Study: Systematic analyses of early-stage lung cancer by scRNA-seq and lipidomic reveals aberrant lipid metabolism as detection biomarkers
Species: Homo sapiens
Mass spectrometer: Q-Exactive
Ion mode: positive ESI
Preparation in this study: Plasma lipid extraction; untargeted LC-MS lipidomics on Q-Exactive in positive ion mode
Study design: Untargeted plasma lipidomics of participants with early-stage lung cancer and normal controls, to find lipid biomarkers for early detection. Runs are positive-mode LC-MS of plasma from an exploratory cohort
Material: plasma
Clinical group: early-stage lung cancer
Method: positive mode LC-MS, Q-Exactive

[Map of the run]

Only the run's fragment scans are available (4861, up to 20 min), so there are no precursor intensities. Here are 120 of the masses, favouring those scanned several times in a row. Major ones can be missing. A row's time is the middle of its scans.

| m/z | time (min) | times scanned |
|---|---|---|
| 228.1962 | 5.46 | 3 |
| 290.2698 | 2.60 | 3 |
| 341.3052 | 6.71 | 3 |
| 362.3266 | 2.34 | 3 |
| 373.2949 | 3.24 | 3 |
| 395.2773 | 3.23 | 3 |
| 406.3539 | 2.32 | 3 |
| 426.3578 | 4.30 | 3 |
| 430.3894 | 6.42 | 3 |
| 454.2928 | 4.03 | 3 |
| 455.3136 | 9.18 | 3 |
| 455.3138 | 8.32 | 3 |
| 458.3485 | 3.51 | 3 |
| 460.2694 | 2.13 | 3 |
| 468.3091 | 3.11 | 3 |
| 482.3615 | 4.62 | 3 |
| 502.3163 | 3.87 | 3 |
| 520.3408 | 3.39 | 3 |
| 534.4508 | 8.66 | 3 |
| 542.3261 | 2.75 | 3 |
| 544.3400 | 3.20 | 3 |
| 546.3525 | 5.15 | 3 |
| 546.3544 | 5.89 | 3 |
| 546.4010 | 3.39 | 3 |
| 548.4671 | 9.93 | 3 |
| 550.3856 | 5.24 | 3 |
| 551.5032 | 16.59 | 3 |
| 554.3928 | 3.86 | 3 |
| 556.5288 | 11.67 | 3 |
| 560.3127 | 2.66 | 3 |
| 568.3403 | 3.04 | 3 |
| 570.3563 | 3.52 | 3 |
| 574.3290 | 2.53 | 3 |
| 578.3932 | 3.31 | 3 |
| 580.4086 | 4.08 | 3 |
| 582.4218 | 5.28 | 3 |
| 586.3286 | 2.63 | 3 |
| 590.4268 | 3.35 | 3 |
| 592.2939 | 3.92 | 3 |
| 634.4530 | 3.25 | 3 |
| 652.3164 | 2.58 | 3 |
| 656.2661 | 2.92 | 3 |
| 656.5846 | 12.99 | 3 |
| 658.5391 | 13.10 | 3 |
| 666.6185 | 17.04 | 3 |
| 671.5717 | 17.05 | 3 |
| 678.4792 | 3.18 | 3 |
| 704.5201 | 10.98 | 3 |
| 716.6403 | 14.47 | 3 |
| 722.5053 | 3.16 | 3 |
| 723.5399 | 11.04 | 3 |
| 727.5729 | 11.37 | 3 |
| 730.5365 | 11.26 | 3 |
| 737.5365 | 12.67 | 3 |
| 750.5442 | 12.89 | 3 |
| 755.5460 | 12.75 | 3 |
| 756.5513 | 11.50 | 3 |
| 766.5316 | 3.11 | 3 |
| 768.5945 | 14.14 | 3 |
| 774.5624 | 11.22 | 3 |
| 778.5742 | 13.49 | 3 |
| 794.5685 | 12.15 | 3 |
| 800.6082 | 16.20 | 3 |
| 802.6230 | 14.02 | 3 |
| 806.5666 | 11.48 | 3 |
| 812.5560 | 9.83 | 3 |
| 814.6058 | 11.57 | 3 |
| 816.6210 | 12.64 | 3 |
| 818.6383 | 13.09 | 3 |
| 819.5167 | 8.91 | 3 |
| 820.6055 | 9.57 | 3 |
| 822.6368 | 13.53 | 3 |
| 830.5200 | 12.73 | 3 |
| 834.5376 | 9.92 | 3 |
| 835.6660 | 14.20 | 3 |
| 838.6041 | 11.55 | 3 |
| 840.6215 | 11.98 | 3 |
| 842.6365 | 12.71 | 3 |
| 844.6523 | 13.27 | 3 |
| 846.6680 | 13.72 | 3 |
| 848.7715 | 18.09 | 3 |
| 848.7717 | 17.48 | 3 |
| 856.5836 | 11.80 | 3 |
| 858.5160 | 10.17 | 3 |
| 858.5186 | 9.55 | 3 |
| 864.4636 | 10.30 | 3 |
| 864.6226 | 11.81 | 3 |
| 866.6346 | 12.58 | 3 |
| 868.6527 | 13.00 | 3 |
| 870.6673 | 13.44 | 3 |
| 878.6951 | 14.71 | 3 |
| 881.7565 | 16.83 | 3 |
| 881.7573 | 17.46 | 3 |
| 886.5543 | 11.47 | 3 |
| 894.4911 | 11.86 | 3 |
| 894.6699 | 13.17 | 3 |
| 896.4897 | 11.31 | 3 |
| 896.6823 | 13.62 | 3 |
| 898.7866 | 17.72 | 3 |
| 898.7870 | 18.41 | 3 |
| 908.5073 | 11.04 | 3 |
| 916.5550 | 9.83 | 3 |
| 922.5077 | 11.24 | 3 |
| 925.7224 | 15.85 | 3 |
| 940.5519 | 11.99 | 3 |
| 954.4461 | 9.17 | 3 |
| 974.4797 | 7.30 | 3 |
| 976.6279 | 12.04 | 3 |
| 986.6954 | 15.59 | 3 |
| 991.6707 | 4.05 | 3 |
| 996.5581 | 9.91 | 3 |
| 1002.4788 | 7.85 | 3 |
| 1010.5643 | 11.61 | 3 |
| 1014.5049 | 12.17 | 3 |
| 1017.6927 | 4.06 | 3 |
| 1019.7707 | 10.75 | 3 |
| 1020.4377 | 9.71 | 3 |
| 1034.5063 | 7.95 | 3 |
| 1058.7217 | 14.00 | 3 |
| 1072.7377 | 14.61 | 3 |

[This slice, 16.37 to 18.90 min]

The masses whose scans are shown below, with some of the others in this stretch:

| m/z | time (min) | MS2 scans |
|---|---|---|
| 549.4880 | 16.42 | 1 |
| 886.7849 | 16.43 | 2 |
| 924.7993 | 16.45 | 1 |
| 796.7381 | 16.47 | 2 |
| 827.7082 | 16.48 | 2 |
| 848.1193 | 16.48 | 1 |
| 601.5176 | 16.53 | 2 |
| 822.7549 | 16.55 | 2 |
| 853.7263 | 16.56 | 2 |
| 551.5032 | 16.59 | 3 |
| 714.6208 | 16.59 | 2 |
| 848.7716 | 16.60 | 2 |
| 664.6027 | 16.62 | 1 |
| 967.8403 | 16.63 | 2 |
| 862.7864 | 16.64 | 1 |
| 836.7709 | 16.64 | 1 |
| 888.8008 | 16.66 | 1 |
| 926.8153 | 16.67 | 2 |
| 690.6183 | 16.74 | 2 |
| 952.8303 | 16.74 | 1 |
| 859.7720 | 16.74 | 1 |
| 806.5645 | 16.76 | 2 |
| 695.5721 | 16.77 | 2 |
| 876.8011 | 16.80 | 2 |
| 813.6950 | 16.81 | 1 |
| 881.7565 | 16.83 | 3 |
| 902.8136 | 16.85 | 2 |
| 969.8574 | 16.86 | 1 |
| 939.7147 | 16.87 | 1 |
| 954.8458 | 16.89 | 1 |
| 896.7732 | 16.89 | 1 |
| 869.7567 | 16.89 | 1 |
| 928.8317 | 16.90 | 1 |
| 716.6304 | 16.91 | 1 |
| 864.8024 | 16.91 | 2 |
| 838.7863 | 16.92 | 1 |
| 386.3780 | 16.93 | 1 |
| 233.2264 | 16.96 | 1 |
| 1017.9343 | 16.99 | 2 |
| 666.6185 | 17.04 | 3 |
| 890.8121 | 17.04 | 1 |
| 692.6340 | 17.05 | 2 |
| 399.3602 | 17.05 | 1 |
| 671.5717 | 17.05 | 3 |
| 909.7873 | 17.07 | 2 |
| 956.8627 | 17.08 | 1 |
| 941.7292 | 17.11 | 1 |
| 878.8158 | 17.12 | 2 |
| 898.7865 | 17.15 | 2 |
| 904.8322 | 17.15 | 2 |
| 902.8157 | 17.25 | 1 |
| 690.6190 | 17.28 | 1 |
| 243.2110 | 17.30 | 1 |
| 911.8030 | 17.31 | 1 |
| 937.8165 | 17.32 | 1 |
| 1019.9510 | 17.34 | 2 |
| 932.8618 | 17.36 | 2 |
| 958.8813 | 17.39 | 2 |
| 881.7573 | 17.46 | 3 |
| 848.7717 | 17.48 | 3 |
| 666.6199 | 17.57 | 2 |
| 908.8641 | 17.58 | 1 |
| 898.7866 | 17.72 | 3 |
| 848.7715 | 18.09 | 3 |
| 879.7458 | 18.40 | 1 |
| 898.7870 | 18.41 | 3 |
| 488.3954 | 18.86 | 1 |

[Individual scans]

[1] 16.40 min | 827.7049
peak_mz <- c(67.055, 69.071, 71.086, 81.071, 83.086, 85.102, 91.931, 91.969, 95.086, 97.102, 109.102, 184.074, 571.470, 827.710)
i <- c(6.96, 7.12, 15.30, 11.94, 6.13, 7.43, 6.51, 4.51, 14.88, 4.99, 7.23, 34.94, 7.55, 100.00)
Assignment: sphingomyelin; SM 43:2;O2; C48H95N2O6P; [M+H]+.
Assigned peaks: 67.055 = C5H7+; 69.071 = C5H9+; 71.086 = C5H11+; 81.071 = C6H9+; 83.086 = C6H11+; 85.102 = C6H13+; 95.086 = C7H11+; 97.102 = C7H13+; 109.102 = C8H13+; 827.710 = C48H96N2O6P+ precursor

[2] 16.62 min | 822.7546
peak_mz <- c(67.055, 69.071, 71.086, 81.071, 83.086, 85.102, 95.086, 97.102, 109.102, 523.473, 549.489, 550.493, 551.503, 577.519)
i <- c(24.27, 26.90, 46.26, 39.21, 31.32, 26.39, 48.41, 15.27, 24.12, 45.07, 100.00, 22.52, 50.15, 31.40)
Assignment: Lipid: TG 48:1 (C51H96O6, [M+NH4]+).
Assigned peaks: 67.055 = C5H7+; 69.071 = C5H9+; 71.086 = C5H11+; 81.071 = C6H9+; 83.086 = C6H11+; 85.102 = C6H13+; 95.086 = C7H11+; 97.102 = C7H13+; 109.102 = C8H13+; 523.473 = C33H63O4+; 549.489 = C35H65O4+; 551.503 = C35H67O4+; 577.519 = C37H69O4+

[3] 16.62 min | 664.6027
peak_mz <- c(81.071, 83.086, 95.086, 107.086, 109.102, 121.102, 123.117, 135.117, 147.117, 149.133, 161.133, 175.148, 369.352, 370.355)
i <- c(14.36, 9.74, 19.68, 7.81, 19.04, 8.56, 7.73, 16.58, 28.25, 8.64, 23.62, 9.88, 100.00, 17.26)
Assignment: [M+NH4]+ of CE 18:3, C45H74O2 (rule-based lipid annotation).
Assigned peaks: 81.071 = C6H9+; 83.086 = C6H11+; 95.086 = C7H11+; 107.086 = C8H11+; 109.102 = C8H13+; 121.102 = C9H13+; 123.117 = C9H15+; 135.117 = C10H15+; 147.117 = C11H15+; 149.133 = C11H17+; 161.133 = C12H17+; 175.148 = C13H19+; 369.352 = C27H45+

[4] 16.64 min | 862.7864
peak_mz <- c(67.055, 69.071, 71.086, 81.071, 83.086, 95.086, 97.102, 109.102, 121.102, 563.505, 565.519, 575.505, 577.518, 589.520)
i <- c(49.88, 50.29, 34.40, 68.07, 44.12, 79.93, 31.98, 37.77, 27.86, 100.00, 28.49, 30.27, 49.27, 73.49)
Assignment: [M+NH4]+ of TG 51:2, C54H100O6 (rule-based lipid annotation).
Assigned peaks: 67.055 = C5H7+; 69.071 = C5H9+; 71.086 = C5H11+; 81.071 = C6H9+; 83.086 = C6H11+; 95.086 = C7H11+; 97.102 = C7H13+; 109.102 = C8H13+; 121.102 = C9H13+; 563.505 = C36H67O4+; 565.519 = C36H69O4+; 575.505 = C37H67O4+; 577.518 = C37H69O4+; 589.520 = C38H69O4+

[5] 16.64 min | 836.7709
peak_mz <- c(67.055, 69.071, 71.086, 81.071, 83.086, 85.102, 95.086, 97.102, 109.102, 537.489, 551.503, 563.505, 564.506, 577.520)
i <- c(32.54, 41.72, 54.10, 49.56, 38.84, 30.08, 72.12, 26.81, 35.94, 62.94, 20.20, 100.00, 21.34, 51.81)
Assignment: Level 3: TG 49:1 | C52H98O6 | [M+NH4]+.
Assigned peaks: 67.055 = C5H7+; 69.071 = C5H9+; 71.086 = C5H11+; 81.071 = C6H9+; 83.086 = C6H11+; 85.102 = C6H13+; 95.086 = C7H11+; 97.102 = C7H13+; 109.102 = C8H13+; 537.489 = C34H65O4+; 551.503 = C35H67O4+; 563.505 = C36H67O4+; 577.520 = C37H69O4+

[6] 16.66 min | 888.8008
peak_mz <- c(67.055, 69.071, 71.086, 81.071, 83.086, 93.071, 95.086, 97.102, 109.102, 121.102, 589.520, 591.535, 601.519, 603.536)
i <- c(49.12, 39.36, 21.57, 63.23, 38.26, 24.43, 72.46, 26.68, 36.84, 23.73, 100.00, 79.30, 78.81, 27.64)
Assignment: triacylglycerol; TG 53:3; C56H102O6; [M+NH4]+. Sum composition; the individual chains are not resolved.
Assigned peaks: 67.055 = C5H7+; 69.071 = C5H9+; 71.086 = C5H11+; 81.071 = C6H9+; 83.086 = C6H11+; 93.071 = C7H9+; 95.086 = C7H11+; 97.102 = C7H13+; 109.102 = C8H13+; 121.102 = C9H13+; 589.520 = C38H69O4+; 591.535 = C38H71O4+; 601.519 = C39H69O4+; 603.536 = C39H71O4+

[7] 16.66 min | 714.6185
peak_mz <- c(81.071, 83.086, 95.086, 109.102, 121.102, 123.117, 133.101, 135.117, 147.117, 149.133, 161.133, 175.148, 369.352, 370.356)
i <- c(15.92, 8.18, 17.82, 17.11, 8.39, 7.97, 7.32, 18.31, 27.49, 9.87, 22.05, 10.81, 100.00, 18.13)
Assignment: Lipid: CE 22:6 (C49H76O2, [M+NH4]+). The chain is known only by its carbons and double bonds.
Assigned peaks: 81.071 = C6H9+; 83.086 = C6H11+; 95.086 = C7H11+; 109.102 = C8H13+; 121.102 = C9H13+; 123.117 = C9H15+; 133.101 = C10H13+; 135.117 = C10H15+; 147.117 = C11H15+; 149.133 = C11H17+; 161.133 = C12H17+; 175.148 = C13H19+; 369.352 = C27H45+

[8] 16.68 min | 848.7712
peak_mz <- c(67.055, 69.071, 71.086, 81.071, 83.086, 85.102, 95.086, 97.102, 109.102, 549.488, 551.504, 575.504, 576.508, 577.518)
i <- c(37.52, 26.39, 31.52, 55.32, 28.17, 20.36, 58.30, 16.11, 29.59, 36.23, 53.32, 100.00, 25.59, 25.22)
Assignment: Level 3: TG 50:2 | C53H98O6 | [M+NH4]+.
Assigned peaks: 67.055 = C5H7+; 69.071 = C5H9+; 71.086 = C5H11+; 81.071 = C6H9+; 83.086 = C6H11+; 85.102 = C6H13+; 95.086 = C7H11+; 97.102 = C7H13+; 109.102 = C8H13+; 549.488 = C35H65O4+; 551.504 = C35H67O4+; 575.504 = C37H67O4+; 577.518 = C37H69O4+

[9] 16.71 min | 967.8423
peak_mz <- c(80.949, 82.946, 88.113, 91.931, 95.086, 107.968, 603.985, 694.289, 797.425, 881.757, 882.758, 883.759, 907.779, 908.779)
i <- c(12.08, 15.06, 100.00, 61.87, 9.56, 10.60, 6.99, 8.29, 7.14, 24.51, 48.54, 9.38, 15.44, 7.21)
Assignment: Ion formula C61H111N2O6+; adduct and structure open. This ion alone may not settle the call.
Assigned peaks: 88.113 = C5H14N+; 95.086 = C7H11+; 881.757 = C56H99NO6+•; 882.758 = C56H100NO6+ (C5H11N lost); 907.779 = C59H103O6+ (C2H8N2 lost); 908.779 = C58H102NO6+ (C3H9N lost)

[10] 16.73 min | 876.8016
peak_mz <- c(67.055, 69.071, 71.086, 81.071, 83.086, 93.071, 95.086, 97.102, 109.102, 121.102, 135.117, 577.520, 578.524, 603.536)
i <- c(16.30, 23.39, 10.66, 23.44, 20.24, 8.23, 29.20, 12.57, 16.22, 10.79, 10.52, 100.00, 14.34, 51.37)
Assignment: [M+NH4]+ of TG 52:2, C55H102O6 (rule-based lipid annotation).
Assigned peaks: 67.055 = C5H7+; 69.071 = C5H9+; 71.086 = C5H11+; 81.071 = C6H9+; 83.086 = C6H11+; 93.071 = C7H9+; 95.086 = C7H11+; 97.102 = C7H13+; 109.102 = C8H13+; 121.102 = C9H13+; 135.117 = C10H15+; 577.520 = C37H69O4+; 603.536 = C39H71O4+

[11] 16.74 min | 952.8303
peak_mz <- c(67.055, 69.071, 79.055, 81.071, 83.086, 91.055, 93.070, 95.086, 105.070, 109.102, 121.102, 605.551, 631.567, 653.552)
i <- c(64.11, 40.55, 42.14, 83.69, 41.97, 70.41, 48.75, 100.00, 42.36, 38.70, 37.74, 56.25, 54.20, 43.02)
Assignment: Ion formula C61H110NO6+; adduct and structure open. Class: Glycerolipids.
Assigned peaks: 67.055 = C5H7+; 69.071 = C5H9+; 79.055 = C6H7+; 81.071 = C6H9+; 83.086 = C6H11+; 91.055 = C7H7+; 93.070 = C7H9+; 95.086 = C7H11+; 105.070 = C8H9+; 109.102 = C8H13+; 121.102 = C9H13+; 605.551 = C39H73O4+; 631.567 = C41H75O4+; 653.552 = C43H73O4+

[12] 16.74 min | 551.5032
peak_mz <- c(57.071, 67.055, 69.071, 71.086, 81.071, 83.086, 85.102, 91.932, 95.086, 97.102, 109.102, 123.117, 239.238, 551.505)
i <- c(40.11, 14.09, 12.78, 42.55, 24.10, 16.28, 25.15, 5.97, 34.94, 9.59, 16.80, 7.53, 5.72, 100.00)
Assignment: Ion formula C35H67O4+; adduct and structure open. Class: Glycerolipids.
Assigned peaks: 57.071 = C4H9+; 67.055 = C5H7+; 69.071 = C5H9+; 71.086 = C5H11+; 81.071 = C6H9+; 83.086 = C6H11+; 85.102 = C6H13+; 95.086 = C7H11+; 97.102 = C7H13+; 109.102 = C8H13+; 123.117 = C9H15+; 239.238 = C16H31O+; 551.505 = C35H67O4+ precursor

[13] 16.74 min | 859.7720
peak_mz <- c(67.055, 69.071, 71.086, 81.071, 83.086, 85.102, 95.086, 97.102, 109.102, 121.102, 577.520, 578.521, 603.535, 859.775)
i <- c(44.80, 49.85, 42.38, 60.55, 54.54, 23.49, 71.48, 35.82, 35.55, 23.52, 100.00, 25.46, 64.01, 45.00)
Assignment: Comes out with scan 10, and the two masses fit one molecule, C55H102O6, as [M+NH4]+ there and [M+H]+ here. That would make the ion C55H103O6+.
Assigned peaks: 67.055 = C5H7+; 69.071 = C5H9+; 71.086 = C5H11+; 81.071 = C6H9+; 83.086 = C6H11+; 85.102 = C6H13+; 95.086 = C7H11+; 97.102 = C7H13+; 109.102 = C8H13+; 121.102 = C9H13+; 577.520 = C37H69O4+; 603.535 = C39H71O4+; 859.775 = C55H103O6+ precursor

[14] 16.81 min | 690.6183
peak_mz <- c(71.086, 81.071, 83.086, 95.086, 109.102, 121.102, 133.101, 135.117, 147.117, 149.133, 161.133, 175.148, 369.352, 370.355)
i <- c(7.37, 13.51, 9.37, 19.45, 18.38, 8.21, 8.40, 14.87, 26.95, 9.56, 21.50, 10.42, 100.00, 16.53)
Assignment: [M+NH4]+ of CE 20:4, C47H76O2 (rule-based lipid annotation).
Assigned peaks: 71.086 = C5H11+; 81.071 = C6H9+; 83.086 = C6H11+; 95.086 = C7H11+; 109.102 = C8H13+; 121.102 = C9H13+; 133.101 = C10H13+; 135.117 = C10H15+; 147.117 = C11H15+; 149.133 = C11H17+; 161.133 = C12H17+; 175.148 = C13H19+; 369.352 = C27H45+

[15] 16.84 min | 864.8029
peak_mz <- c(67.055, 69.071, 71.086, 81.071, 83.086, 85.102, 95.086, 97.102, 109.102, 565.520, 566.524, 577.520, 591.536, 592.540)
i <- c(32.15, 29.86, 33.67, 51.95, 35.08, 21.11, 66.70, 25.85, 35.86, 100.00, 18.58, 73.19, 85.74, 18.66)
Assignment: Level 3: TG 51:1 | C54H102O6 | [M+NH4]+.
Assigned peaks: 67.055 = C5H7+; 69.071 = C5H9+; 71.086 = C5H11+; 81.071 = C6H9+; 83.086 = C6H11+; 85.102 = C6H13+; 95.086 = C7H11+; 97.102 = C7H13+; 109.102 = C8H13+; 565.520 = C36H69O4+; 577.520 = C37H69O4+; 591.536 = C38H71O4+

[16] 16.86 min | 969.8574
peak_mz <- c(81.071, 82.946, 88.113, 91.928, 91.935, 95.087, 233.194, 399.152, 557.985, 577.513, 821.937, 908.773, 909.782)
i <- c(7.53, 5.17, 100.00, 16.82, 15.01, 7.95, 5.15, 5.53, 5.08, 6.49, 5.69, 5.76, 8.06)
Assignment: Ion formula C61H113N2O6+; adduct and structure open. This ion alone may not settle the call.
Assigned peaks: 81.071 = C6H9+; 88.113 = C5H14N+; 95.087 = C7H11+

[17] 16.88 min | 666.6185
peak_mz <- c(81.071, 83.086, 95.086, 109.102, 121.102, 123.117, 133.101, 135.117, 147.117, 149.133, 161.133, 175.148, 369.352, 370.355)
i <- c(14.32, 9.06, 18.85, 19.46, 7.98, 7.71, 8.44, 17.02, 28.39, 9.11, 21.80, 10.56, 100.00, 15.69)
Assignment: Fragments are those of a cholesteryl ester. Mass fits CE 18:2, C45H76O2, as [M+NH4]+.
Assigned peaks: 81.071 = C6H9+; 83.086 = C6H11+; 95.086 = C7H11+; 109.102 = C8H13+; 121.102 = C9H13+; 123.117 = C9H15+; 133.101 = C10H13+; 135.117 = C10H15+; 147.117 = C11H15+; 149.133 = C11H17+; 161.133 = C12H17+; 175.148 = C13H19+; 369.352 = C27H45+

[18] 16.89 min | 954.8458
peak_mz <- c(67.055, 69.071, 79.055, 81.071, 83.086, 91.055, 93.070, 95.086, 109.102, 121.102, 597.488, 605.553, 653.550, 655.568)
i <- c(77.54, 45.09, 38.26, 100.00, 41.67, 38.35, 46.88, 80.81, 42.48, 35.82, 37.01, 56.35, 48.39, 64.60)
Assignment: [M+NH4]+ of TG 58:5, C61H108O6 (rule-based lipid annotation).
Assigned peaks: 67.055 = C5H7+; 69.071 = C5H9+; 79.055 = C6H7+; 81.071 = C6H9+; 83.086 = C6H11+; 91.055 = C7H7+; 93.070 = C7H9+; 95.086 = C7H11+; 109.102 = C8H13+; 121.102 = C9H13+; 597.488 = C39H65O4+; 605.553 = C39H73O4+; 653.550 = C43H73O4+; 655.568 = C43H75O4+

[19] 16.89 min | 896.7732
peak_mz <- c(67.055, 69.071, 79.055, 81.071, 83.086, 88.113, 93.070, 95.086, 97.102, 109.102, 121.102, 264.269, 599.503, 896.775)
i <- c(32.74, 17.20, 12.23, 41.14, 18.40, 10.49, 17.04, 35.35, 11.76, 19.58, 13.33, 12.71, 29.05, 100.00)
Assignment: Ion formula C57H102NO6+; adduct and structure open. Class: Glycerolipids.
Assigned peaks: 67.055 = C5H7+; 69.071 = C5H9+; 79.055 = C6H7+; 81.071 = C6H9+; 83.086 = C6H11+; 93.070 = C7H9+; 95.086 = C7H11+; 97.102 = C7H13+; 109.102 = C8H13+; 121.102 = C9H13+; 264.269 = C18H34N+; 599.503 = C39H67O4+; 896.775 = C57H102NO6+ precursor

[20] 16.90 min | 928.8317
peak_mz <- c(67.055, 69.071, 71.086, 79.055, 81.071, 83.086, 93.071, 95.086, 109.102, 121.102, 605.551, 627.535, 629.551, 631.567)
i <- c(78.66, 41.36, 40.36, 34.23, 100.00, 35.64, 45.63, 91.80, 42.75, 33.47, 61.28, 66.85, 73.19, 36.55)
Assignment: Level 3: TG 56:4 | C59H106O6 | [M+NH4]+.
Assigned peaks: 67.055 = C5H7+; 69.071 = C5H9+; 71.086 = C5H11+; 79.055 = C6H7+; 81.071 = C6H9+; 83.086 = C6H11+; 93.071 = C7H9+; 95.086 = C7H11+; 109.102 = C8H13+; 121.102 = C9H13+; 605.551 = C39H73O4+; 627.535 = C41H71O4+; 629.551 = C41H73O4+; 631.567 = C41H75O4+

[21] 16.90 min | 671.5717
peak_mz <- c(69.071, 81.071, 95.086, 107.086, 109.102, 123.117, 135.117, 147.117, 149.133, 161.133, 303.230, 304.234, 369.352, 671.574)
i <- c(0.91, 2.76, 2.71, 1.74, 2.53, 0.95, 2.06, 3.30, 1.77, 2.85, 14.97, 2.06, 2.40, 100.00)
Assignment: Appears at about the same time as scan 17, and the two masses fit one molecule, C45H76O2, as [M+NH4]+ there and [M+Na]+ here. That would make the ion C45H76NaO2+.
Assigned peaks: 69.071 = C5H9+; 81.071 = C6H9+; 95.086 = C7H11+; 107.086 = C8H11+; 109.102 = C8H13+; 123.117 = C9H15+; 135.117 = C10H15+; 147.117 = C11H15+; 149.133 = C11H17+; 161.133 = C12H17+; 303.230 = C18H32NaO2+; 671.574 = C45H76NaO2+ precursor

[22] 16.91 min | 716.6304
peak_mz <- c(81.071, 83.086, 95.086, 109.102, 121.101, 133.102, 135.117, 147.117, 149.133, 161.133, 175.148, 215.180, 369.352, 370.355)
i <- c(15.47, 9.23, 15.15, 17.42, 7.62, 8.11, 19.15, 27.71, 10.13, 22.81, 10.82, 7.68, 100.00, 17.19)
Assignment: [M+NH4]+ of CE 22:5, C49H78O2 (rule-based lipid annotation).
Assigned peaks: 81.071 = C6H9+; 83.086 = C6H11+; 95.086 = C7H11+; 109.102 = C8H13+; 121.101 = C9H13+; 133.102 = C10H13+; 135.117 = C10H15+; 147.117 = C11H15+; 149.133 = C11H17+; 161.133 = C12H17+; 175.148 = C13H19+; 215.180 = C16H23+; 369.352 = C27H45+

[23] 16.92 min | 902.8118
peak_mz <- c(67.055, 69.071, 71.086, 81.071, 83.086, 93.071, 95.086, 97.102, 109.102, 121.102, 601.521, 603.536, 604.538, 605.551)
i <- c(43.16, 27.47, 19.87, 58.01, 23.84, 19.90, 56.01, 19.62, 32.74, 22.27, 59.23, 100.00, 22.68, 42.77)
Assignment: Ion C57H108NO6+, likely [M+NH4]+ of C57H104O6; structure open.
Assigned peaks: 67.055 = C5H7+; 69.071 = C5H9+; 71.086 = C5H11+; 81.071 = C6H9+; 83.086 = C6H11+; 93.071 = C7H9+; 95.086 = C7H11+; 97.102 = C7H13+; 109.102 = C8H13+; 121.102 = C9H13+; 601.521 = C39H69O4+; 603.536 = C39H71O4+; 605.551 = C39H73O4+

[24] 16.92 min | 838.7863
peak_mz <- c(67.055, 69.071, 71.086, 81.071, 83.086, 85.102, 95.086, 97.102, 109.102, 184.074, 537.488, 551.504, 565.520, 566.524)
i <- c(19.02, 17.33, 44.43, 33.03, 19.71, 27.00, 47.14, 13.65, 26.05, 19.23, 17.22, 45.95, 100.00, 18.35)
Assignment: Level 3: TG 49:0 | C52H100O6 | [M+NH4]+.
Assigned peaks: 67.055 = C5H7+; 69.071 = C5H9+; 71.086 = C5H11+; 81.071 = C6H9+; 83.086 = C6H11+; 85.102 = C6H13+; 95.086 = C7H11+; 97.102 = C7H13+; 109.102 = C8H13+; 537.488 = C34H65O4+; 551.504 = C35H67O4+; 565.520 = C36H69O4+

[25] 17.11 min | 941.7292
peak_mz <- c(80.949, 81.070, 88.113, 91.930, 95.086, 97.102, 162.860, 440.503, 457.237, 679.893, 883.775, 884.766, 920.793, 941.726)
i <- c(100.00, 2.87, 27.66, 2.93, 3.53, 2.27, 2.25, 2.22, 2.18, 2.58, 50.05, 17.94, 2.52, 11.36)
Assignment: Ion formula probably C54H101O12+. This ion alone may not settle the call. Some main peaks are unassigned, so the spectrum may be mixed.

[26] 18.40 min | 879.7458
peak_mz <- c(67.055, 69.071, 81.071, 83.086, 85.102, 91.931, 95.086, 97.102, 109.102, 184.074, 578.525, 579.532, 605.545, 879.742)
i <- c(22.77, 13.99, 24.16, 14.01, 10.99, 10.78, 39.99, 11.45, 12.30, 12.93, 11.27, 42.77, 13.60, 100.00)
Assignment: Low-mass fragments fit 109.102 C8H13+, 97.102 C7H13+, 95.086 C7H11+, 85.102 C6H13+, 83.086 C6H11+, 81.071 C6H9+, 69.071 C5H9+, 67.055 C5H7+. No formula scored well. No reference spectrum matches.

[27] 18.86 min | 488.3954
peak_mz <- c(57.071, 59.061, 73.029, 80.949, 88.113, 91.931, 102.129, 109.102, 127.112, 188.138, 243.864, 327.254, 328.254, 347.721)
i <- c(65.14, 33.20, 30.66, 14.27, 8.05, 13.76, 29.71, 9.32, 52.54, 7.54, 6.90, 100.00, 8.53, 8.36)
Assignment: Ion formula C27H54NO6+; adduct and structure open. Class: Glycerolipids.
Assigned peaks: 57.071 = C4H9+; 73.029 = C3H5O2+; 109.102 = C8H13+; 127.112 = C8H15O+; 327.254 = C19H35O4+ (C8H19NO2 lost)

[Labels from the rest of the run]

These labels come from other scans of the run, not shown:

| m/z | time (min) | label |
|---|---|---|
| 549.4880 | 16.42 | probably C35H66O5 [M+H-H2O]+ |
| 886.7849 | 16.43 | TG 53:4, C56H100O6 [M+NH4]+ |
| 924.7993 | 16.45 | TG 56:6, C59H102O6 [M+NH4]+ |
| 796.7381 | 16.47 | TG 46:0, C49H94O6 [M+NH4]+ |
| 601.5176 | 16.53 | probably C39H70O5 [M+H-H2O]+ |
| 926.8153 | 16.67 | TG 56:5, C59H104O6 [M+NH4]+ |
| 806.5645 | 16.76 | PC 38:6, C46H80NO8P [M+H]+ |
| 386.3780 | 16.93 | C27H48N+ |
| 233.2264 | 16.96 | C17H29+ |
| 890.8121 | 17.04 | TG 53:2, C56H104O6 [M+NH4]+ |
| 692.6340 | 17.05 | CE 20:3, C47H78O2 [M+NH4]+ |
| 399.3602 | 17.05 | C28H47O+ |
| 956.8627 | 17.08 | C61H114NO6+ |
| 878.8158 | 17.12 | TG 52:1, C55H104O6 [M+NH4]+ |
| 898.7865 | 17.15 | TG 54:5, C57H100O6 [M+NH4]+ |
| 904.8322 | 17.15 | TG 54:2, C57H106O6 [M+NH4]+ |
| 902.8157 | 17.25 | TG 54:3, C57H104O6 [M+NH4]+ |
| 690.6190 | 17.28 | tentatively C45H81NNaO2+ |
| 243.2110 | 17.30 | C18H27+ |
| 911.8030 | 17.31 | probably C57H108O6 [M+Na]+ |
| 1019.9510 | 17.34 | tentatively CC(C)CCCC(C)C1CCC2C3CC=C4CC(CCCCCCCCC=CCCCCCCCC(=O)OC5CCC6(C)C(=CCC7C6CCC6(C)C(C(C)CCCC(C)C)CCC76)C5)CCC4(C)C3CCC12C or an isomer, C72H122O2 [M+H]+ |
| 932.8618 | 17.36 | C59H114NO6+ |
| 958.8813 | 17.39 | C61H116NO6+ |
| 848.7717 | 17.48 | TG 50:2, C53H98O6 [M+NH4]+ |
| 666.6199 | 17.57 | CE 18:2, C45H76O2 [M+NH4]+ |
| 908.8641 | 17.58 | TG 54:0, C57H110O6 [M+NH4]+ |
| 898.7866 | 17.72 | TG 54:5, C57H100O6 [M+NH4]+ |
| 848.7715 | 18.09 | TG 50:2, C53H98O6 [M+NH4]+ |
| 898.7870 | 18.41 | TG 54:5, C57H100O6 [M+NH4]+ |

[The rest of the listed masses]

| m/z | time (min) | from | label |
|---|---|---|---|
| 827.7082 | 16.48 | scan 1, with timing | SM 43:2;O2, C48H95N2O6P [M+H]+, though it may just be [M+Na]+ of the molecule that gives 822.7549 (TG 48:1) |
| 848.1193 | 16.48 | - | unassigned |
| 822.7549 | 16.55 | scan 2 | TG 48:1, C51H96O6 [M+NH4]+ |
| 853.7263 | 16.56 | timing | probably [M+Na]+ of the molecule that gives 848.7716 (TG 50:2) |
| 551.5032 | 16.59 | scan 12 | C35H67O4+ |
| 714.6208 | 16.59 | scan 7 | CE 22:6, C49H76O2 [M+NH4]+ |
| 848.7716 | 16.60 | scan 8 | TG 50:2, C53H98O6 [M+NH4]+ |
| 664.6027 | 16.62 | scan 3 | CE 18:3, C45H74O2 [M+NH4]+ |
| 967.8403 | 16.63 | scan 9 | probably C61H111N2O6+ |
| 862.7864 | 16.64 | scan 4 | TG 51:2, C54H100O6 [M+NH4]+ |
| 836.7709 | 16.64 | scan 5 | TG 49:1, C52H98O6 [M+NH4]+ |
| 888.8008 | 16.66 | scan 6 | TG 53:3, C56H102O6 [M+NH4]+ |
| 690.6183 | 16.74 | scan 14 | CE 20:4, C47H76O2 [M+NH4]+ |
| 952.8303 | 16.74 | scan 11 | C61H110NO6+ |
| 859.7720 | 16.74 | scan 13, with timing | probably [M+H]+ of the molecule that gives 876.8011 (TG 52:2) |
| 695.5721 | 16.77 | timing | probably [M+Na]+ of the molecule that gives 690.6183 (CE 20:4) |
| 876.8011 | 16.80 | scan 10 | TG 52:2, C55H102O6 [M+NH4]+ |
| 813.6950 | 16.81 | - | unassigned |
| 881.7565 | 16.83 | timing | probably [M+Na]+ of the molecule that gives 876.8011 (TG 52:2) |
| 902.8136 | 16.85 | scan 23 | probably C57H104O6 [M+NH4]+ |
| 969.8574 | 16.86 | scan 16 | probably C61H113N2O6+ |
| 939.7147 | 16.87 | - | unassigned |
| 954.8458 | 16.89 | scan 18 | TG 58:5, C61H108O6 [M+NH4]+ |
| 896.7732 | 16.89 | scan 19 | C57H102NO6+ |
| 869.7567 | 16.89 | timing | probably [M+Na]+ of the molecule that gives 864.8024 (TG 51:1) |
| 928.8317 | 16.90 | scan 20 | TG 56:4, C59H106O6 [M+NH4]+ |
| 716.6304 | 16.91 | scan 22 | CE 22:5, C49H78O2 [M+NH4]+ |
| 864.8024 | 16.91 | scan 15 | TG 51:1, C54H102O6 [M+NH4]+ |
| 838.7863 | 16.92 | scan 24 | TG 49:0, C52H100O6 [M+NH4]+ |
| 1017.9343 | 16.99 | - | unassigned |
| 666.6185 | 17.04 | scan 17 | CE 18:2, C45H76O2 [M+NH4]+ |
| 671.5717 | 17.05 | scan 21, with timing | probably [M+Na]+ of the molecule that gives 666.6185 (CE 18:2) |
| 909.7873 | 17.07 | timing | probably [M+Na]+ of the molecule that gives 904.8322 (TG 54:2) |
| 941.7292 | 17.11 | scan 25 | tentatively C54H101O12+ (the spectrum may be mixed) |
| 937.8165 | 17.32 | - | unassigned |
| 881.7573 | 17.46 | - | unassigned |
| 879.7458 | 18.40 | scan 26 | unassigned |
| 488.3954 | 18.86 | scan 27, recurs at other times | C27H54NO6+ (perhaps background, or a peak's tail) |

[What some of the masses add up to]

- At 16.60 min, 2 masses probably come from one molecule, TG 50:2 (C53H98O6): 848.7716 [M+NH4]+ and 853.7263 [M+Na]+.
- At 16.74 min, 2 masses probably come from one molecule, CE 20:4 (C47H76O2): 690.6183 [M+NH4]+ and 695.5721 [M+Na]+.
- At 16.80 min, 3 masses probably come from one molecule, TG 52:2 (C55H102O6): 876.8011 [M+NH4]+, 859.7720 [M+H]+ and 881.7565 [M+Na]+.
- At 16.91 min, 2 masses probably come from one molecule, TG 51:1 (C54H102O6): 864.8024 [M+NH4]+ and 869.7567 [M+Na]+.
- At 17.04 min, 2 masses probably come from one molecule, CE 18:2 (C45H76O2): 666.6185 [M+NH4]+ and 671.5717 [M+Na]+.
- At 17.15 min, 2 masses probably come from one molecule, TG 54:2 (C57H106O6): 904.8322 [M+NH4]+ and 909.7873 [M+Na]+.